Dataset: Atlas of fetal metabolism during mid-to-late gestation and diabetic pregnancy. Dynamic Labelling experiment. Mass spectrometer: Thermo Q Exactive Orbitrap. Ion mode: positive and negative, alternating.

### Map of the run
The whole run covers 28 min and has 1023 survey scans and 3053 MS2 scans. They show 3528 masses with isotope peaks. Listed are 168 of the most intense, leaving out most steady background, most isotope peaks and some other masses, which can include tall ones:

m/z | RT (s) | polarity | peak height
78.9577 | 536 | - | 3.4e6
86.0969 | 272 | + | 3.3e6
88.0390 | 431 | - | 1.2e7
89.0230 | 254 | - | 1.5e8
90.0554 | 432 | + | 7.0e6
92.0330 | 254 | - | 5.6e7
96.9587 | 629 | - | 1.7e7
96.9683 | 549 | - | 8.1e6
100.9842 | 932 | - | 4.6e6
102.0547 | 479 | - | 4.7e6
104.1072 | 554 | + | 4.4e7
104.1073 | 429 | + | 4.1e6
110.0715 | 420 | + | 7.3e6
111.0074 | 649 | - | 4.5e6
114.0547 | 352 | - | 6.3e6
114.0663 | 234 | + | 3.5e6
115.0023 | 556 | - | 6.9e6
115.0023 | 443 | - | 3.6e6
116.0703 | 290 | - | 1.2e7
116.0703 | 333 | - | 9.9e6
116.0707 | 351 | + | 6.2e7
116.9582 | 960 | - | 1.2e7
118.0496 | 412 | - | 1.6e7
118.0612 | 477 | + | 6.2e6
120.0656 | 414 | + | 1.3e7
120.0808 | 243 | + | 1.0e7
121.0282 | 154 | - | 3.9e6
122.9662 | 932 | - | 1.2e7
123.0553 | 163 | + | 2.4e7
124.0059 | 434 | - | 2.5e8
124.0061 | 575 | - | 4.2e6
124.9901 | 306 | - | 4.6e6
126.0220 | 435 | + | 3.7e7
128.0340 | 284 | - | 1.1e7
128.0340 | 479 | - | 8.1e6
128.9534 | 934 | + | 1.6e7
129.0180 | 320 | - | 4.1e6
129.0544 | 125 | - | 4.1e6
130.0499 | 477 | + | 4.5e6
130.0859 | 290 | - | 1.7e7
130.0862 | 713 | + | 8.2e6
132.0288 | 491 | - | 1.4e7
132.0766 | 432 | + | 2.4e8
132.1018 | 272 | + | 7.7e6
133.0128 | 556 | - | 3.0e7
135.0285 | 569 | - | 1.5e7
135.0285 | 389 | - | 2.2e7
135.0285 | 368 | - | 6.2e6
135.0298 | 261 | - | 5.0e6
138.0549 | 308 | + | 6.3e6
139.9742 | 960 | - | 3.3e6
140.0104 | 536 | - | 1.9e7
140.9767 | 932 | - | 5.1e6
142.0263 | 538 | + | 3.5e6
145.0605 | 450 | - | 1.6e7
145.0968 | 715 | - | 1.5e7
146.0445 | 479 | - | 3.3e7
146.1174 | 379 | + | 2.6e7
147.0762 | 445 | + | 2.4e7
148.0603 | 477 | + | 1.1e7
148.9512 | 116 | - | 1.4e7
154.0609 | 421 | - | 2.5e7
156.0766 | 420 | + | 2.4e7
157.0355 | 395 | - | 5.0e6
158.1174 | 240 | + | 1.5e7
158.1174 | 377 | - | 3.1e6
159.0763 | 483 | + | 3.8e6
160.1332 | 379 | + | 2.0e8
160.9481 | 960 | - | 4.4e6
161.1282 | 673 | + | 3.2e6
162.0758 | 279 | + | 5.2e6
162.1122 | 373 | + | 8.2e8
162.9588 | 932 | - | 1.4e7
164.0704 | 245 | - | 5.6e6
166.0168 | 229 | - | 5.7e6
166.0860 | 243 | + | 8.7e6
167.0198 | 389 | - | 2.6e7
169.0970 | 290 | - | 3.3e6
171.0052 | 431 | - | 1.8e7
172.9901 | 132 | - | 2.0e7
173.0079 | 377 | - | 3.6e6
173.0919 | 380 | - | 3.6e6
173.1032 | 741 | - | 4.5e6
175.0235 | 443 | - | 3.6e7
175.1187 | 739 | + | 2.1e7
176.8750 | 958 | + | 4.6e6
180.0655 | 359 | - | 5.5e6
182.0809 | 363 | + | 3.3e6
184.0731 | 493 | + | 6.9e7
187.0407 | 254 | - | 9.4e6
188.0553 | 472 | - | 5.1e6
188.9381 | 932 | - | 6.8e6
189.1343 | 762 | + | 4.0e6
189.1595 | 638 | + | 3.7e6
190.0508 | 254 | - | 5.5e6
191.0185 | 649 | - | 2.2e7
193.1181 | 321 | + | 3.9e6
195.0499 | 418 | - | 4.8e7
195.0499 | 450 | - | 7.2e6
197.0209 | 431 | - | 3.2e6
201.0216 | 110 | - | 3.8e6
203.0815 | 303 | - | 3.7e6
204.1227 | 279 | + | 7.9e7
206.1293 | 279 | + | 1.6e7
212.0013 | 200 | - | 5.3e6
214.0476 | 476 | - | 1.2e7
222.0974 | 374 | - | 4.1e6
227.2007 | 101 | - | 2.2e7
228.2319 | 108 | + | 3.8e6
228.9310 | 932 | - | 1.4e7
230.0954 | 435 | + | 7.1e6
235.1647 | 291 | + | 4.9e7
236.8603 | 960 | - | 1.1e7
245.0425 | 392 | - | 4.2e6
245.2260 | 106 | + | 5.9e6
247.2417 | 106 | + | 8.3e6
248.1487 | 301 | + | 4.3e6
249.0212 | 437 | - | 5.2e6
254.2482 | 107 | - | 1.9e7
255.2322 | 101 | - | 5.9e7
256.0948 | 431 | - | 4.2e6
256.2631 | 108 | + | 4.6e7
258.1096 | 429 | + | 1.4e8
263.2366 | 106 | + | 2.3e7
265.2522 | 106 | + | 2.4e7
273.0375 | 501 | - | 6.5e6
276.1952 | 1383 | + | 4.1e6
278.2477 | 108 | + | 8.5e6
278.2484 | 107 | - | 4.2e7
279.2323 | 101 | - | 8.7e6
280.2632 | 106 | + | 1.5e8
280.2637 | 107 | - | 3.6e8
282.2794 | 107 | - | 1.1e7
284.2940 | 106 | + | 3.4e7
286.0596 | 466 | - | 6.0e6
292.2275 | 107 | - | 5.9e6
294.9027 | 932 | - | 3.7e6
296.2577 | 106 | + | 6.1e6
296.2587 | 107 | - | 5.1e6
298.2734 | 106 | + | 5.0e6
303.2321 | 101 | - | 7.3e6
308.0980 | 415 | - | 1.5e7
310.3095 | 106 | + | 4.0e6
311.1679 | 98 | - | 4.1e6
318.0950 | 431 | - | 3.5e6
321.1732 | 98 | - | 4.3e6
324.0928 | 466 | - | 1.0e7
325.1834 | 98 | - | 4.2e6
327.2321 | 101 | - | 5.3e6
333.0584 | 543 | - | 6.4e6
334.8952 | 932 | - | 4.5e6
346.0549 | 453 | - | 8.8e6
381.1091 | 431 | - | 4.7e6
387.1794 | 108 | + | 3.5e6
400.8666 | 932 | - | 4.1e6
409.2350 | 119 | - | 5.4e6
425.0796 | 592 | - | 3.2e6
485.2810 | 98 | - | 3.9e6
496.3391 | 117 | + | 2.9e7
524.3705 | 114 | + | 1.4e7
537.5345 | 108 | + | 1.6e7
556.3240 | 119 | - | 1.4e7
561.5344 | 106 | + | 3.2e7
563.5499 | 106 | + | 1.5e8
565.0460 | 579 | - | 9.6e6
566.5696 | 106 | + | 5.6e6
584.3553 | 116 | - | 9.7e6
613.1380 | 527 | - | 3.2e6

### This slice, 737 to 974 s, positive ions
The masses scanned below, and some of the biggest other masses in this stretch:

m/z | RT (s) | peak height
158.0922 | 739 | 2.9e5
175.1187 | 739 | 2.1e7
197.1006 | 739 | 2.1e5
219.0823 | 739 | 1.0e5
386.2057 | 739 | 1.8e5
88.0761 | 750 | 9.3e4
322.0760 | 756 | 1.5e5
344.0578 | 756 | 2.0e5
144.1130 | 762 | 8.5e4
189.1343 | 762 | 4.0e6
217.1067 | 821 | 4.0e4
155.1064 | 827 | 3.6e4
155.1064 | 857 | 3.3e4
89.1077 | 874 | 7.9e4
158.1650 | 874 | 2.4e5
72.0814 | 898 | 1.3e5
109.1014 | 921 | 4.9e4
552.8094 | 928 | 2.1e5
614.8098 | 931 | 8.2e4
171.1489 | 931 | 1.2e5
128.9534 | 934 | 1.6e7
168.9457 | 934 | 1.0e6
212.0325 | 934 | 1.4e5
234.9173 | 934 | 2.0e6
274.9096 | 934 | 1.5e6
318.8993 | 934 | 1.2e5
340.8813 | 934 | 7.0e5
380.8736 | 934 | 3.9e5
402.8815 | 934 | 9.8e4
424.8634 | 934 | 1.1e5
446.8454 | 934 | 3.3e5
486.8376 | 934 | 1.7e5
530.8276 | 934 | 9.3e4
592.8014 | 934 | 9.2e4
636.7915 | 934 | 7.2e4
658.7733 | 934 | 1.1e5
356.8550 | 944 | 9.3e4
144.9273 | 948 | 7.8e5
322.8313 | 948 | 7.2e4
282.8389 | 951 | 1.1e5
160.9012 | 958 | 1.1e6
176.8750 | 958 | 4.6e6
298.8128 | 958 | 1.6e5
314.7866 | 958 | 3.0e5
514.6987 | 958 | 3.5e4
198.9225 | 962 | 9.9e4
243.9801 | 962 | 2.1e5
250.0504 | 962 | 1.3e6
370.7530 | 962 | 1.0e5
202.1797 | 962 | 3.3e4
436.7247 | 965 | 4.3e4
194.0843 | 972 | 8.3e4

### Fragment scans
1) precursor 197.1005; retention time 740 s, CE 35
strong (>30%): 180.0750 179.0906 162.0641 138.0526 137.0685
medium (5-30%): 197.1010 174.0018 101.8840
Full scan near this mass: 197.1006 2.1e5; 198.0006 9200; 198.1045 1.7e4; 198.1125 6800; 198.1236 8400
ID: [M+Na]+, C6H14N4O2, N=C(N)NCCCC(N)C(=O)O, Arginine [level 2]. Belongs to Organic acids and derivatives / Carboxylic acids and derivatives.

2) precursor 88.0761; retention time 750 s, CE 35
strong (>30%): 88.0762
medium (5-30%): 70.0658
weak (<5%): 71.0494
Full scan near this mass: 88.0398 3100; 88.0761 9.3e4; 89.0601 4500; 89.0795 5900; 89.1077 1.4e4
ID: C4H10NO+; most likely C4H9NO as [M+H]+. No structure assigned. Confidence 0.94.
Structure candidates for C4H9NO [M+H]+, most likely first: 3-iminobutan-2-ol, CC(=N)C(C)O 0.13; 4-iminobutan-2-ol, CC(O)CC=N 0.08; 4-iminobutan-1-ol, N=CCCCO 0.05; something else 0.74

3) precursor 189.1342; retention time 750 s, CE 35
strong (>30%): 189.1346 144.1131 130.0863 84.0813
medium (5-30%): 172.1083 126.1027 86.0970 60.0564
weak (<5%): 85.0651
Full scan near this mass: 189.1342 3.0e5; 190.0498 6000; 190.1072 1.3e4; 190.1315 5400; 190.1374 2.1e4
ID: Putatively Homoarginine (C7H16N4O2, [M+H]+): N=C(N)NCCCCC(N)C(=O)O. Belongs to Carboxylic acids and derivatives.

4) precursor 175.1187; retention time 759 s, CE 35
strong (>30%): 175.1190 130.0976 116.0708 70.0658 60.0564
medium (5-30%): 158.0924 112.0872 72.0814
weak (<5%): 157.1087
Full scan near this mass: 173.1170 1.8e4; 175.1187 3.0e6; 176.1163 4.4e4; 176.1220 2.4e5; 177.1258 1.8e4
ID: This mass peaks at the same time as that of scan 1, and together they fit one molecule, C6H14N4O2, as [M+Na]+ there and [M+H]+ here. Level 2: Arginine | C6H14N4O2 | [M+H]+ | N=C(N)NCCCC(N)C(=O)O. Class: Organic acids and derivatives > Carboxylic acids and derivatives.

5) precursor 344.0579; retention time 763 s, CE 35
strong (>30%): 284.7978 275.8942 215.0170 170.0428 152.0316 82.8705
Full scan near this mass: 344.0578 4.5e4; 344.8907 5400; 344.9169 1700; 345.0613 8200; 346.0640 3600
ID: C11H15NNaO10+; most likely C11H15NO10 as [M+Na]+. No structure assigned. Confidence 0.90. Likely class: Carboxylic acids and derivatives.
Structure candidates for C11H15NO10 [M+Na]+, most likely first: O=C(O)CCC(NC(=O)CC(O)(CC(=O)O)C(=O)O)C(=O)O 0.16; O=C(O)CCC(NC(=O)C(O)(CC(=O)O)CC(=O)O)C(=O)O 0.05; NC(CCC(=O)OC(CC(=O)O)(CC(=O)O)C(=O)O)C(=O)O 0.05; NC(CCC(=O)O)C(=O)OC(CC(=O)O)(CC(=O)O)C(=O)O 0.04; something else 0.70

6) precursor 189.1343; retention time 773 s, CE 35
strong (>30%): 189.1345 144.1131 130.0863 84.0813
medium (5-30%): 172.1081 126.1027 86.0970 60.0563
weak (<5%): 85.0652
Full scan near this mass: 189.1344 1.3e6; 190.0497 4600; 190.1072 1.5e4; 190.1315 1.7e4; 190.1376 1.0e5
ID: Neutral formula C7H16N4O2 ([M+H]+); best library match Homoarginine, SMILES N=C(N)NCCCCC(N)C(=O)O. Belongs to Organic acids and derivatives / Carboxylic acids and derivatives.

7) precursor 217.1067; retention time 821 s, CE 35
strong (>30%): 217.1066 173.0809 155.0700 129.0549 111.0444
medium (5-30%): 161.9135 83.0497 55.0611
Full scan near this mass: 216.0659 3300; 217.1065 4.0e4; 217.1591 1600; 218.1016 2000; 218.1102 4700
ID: C10H17O5+; most likely C10H16O5 as [M+H]+. No structure assigned. Confidence 0.80.

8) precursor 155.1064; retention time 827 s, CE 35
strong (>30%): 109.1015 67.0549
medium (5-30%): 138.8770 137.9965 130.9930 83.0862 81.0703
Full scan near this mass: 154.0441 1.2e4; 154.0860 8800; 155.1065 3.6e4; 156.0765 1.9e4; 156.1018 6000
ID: Composition C9H15O2+; not identified further. Confidence 1.00.

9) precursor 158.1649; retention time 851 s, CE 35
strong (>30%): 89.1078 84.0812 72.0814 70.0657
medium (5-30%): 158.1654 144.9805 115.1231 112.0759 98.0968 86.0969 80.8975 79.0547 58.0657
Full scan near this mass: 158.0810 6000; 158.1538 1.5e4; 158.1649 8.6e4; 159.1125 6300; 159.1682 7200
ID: C8H20N3+; most likely C8H19N3 as [M+H]+. No structure assigned. Confidence 0.96. Likely class: Organonitrogen compounds.
Structure candidates for C8H19N3 [M+H]+, most likely first: NCC=CCNCCCCN (in silico) 0.15; CNCCCNCC=CCN (in silico) 0.03; something else 0.82

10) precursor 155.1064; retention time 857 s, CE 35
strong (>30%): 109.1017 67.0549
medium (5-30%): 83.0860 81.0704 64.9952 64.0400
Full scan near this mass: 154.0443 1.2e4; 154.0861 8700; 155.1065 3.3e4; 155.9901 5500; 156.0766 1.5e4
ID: C9H15O2+; most likely C9H14O2 as [M+H]+. No structure assigned. Confidence 0.90.

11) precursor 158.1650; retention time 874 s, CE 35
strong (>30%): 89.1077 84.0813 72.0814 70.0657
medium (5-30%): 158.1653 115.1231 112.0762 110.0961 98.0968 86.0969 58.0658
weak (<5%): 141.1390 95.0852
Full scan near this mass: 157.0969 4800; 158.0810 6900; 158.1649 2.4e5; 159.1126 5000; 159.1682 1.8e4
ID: C8H20N3+; most likely C8H19N3 as [M+H]+. No structure assigned. Confidence 0.96. Likely class: Organonitrogen compounds.
Structure candidates for C8H19N3 [M+H]+, most likely first: NCC=CCNCCCCN (in silico) 0.15; CNCCCNCC=CCN (in silico) 0.03; something else 0.82

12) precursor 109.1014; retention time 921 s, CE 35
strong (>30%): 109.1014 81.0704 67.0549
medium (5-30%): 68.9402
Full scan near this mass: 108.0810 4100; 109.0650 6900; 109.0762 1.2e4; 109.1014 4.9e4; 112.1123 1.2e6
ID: Best ion formula, uncertain: C8H13+. Confidence 0.83.

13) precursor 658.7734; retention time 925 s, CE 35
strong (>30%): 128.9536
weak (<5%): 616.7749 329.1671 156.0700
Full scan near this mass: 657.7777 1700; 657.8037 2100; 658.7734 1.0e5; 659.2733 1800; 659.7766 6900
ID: Reads as inorganic or metal-containing ion. Confidence 0.65.

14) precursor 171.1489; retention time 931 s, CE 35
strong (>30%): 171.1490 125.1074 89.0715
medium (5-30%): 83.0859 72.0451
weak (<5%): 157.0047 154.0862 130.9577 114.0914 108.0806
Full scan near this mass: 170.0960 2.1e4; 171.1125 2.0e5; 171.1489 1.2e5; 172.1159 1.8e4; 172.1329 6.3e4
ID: C9H19N2O+; most likely C9H18N2O as [M+H]+. No structure assigned. Confidence 0.81. The spectrum may be mixed.

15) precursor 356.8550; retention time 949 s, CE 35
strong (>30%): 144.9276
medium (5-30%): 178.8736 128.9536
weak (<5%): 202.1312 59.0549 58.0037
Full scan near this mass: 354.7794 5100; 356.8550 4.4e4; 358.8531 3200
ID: Reads as inorganic or metal-containing ion. Confidence 0.65.

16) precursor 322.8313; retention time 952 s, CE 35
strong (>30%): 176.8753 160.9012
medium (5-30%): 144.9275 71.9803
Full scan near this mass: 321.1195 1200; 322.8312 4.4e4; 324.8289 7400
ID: Reads as inorganic or metal-containing ion. Confidence 0.80.

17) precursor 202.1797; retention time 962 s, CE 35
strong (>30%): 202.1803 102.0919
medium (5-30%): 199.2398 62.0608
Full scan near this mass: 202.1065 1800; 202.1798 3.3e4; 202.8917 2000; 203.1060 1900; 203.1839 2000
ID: Composition C11H24NO2+; not identified further. Confidence 0.98.
Structure candidates for C11H23NO2 [M+H]+, most likely first: 4-Hydroxy-1-(2-hydroxyethyl)-2,2,6,6-tetramethylpiperidine, CC1(C)CC(O)CC(C)(C)N1CCO 0.46; something else 0.54

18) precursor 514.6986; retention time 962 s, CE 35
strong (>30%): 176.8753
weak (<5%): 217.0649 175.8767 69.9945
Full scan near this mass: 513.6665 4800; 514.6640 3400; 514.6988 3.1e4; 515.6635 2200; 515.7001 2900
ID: Reads as inorganic or metal-containing ion. Confidence 0.65.

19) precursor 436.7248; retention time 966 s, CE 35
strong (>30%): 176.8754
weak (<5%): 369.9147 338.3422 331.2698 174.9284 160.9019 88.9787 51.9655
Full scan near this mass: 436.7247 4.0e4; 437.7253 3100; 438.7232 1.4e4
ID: Reads as inorganic or metal-containing ion. Confidence 0.65.

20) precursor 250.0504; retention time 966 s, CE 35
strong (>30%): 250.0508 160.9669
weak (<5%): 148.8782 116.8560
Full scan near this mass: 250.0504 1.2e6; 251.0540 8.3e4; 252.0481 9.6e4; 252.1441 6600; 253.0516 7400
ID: Composition C7H17KNO4S+; not identified further. Another ion of the same compound would help confirm this. Confidence 0.97.

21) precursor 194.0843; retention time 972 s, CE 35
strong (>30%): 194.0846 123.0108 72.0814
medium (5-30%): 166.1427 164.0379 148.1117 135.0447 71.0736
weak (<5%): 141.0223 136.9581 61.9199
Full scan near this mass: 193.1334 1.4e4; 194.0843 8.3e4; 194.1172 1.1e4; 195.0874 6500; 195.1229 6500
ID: Best ion formula, uncertain: C7H16NO3S+. Confidence 0.77.

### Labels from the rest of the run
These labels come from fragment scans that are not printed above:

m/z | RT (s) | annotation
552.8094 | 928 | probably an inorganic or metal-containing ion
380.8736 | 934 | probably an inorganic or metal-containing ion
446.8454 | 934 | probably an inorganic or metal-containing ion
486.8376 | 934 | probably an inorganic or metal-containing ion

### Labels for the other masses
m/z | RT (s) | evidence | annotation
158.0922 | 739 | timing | probably [M+H-NH3]+ of the molecule that gives 175.1187 (putatively Arginine)
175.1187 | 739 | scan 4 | putatively Arginine, C6H14N4O2 [M+H]+
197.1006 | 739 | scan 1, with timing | probably [M+Na]+ of the molecule that gives 175.1187 (putatively Arginine)
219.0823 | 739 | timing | probably [M+2Na-H]+ of the molecule that gives 175.1187 (putatively Arginine)
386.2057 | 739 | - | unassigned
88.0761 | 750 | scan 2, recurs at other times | probably C4H9NO [M+H]+ (perhaps background, or a peak's tail)
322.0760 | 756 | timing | probably [M+H]+ of the molecule that gives 344.0578 (C11H15NO10)
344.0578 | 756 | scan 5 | probably C11H15NO10 [M+Na]+
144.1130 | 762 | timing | probably an in-source fragment of the molecule that gives 189.1343 (putatively Homoarginine)
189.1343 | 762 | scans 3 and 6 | putatively Homoarginine, C7H16N4O2 [M+H]+
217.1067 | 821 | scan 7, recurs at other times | probably C10H16O5 [M+H]+ (perhaps background, or a peak's tail)
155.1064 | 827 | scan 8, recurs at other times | C9H15O2+ (perhaps background, or a peak's tail)
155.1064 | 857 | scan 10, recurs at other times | probably C9H14O2 [M+H]+ (perhaps background, or a peak's tail)
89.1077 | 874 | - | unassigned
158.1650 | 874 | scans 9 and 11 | probably C8H19N3 [M+H]+
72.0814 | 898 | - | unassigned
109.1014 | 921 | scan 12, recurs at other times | tentatively C8H13+ (perhaps background, or a peak's tail)
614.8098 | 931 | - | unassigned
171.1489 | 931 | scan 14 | probably C9H18N2O [M+H]+ (the spectrum may be mixed)
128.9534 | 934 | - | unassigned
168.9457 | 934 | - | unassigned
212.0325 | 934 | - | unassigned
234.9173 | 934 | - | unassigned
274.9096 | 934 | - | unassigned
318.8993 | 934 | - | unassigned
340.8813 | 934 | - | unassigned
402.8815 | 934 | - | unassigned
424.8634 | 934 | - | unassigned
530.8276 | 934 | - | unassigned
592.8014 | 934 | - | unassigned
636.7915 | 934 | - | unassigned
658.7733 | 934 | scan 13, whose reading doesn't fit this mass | unassigned
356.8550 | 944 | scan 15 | probably an inorganic or metal-containing ion
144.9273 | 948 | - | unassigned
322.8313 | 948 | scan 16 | probably an inorganic or metal-containing ion
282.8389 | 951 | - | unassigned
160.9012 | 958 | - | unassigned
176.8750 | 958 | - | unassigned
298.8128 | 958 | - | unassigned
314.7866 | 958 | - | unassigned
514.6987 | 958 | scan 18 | probably an inorganic or metal-containing ion
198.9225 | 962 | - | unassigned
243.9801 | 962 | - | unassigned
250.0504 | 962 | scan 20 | probably C7H17KNO4S+
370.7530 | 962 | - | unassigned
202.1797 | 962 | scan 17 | C11H24NO2+
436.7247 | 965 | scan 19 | probably an inorganic or metal-containing ion
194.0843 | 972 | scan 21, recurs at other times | tentatively C7H16NO3S+ (perhaps background, or a peak's tail)

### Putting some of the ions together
- At 739 s, 4 masses probably come from one molecule, putatively Arginine (C6H14N4O2): 175.1187 [M+H]+, 197.1006 [M+Na]+, 219.0823 [M+2Na-H]+ and 158.0922 [M+H-NH3]+.
- At 756 s, 2 masses probably come from one molecule, C11H15NO10: 344.0578 [M+Na]+ and 322.0760 [M+H]+.
- At 762 s, 2 masses probably come from one molecule, putatively Homoarginine (C7H16N4O2): 189.1343 [M+H]+ and 144.1130 fragment.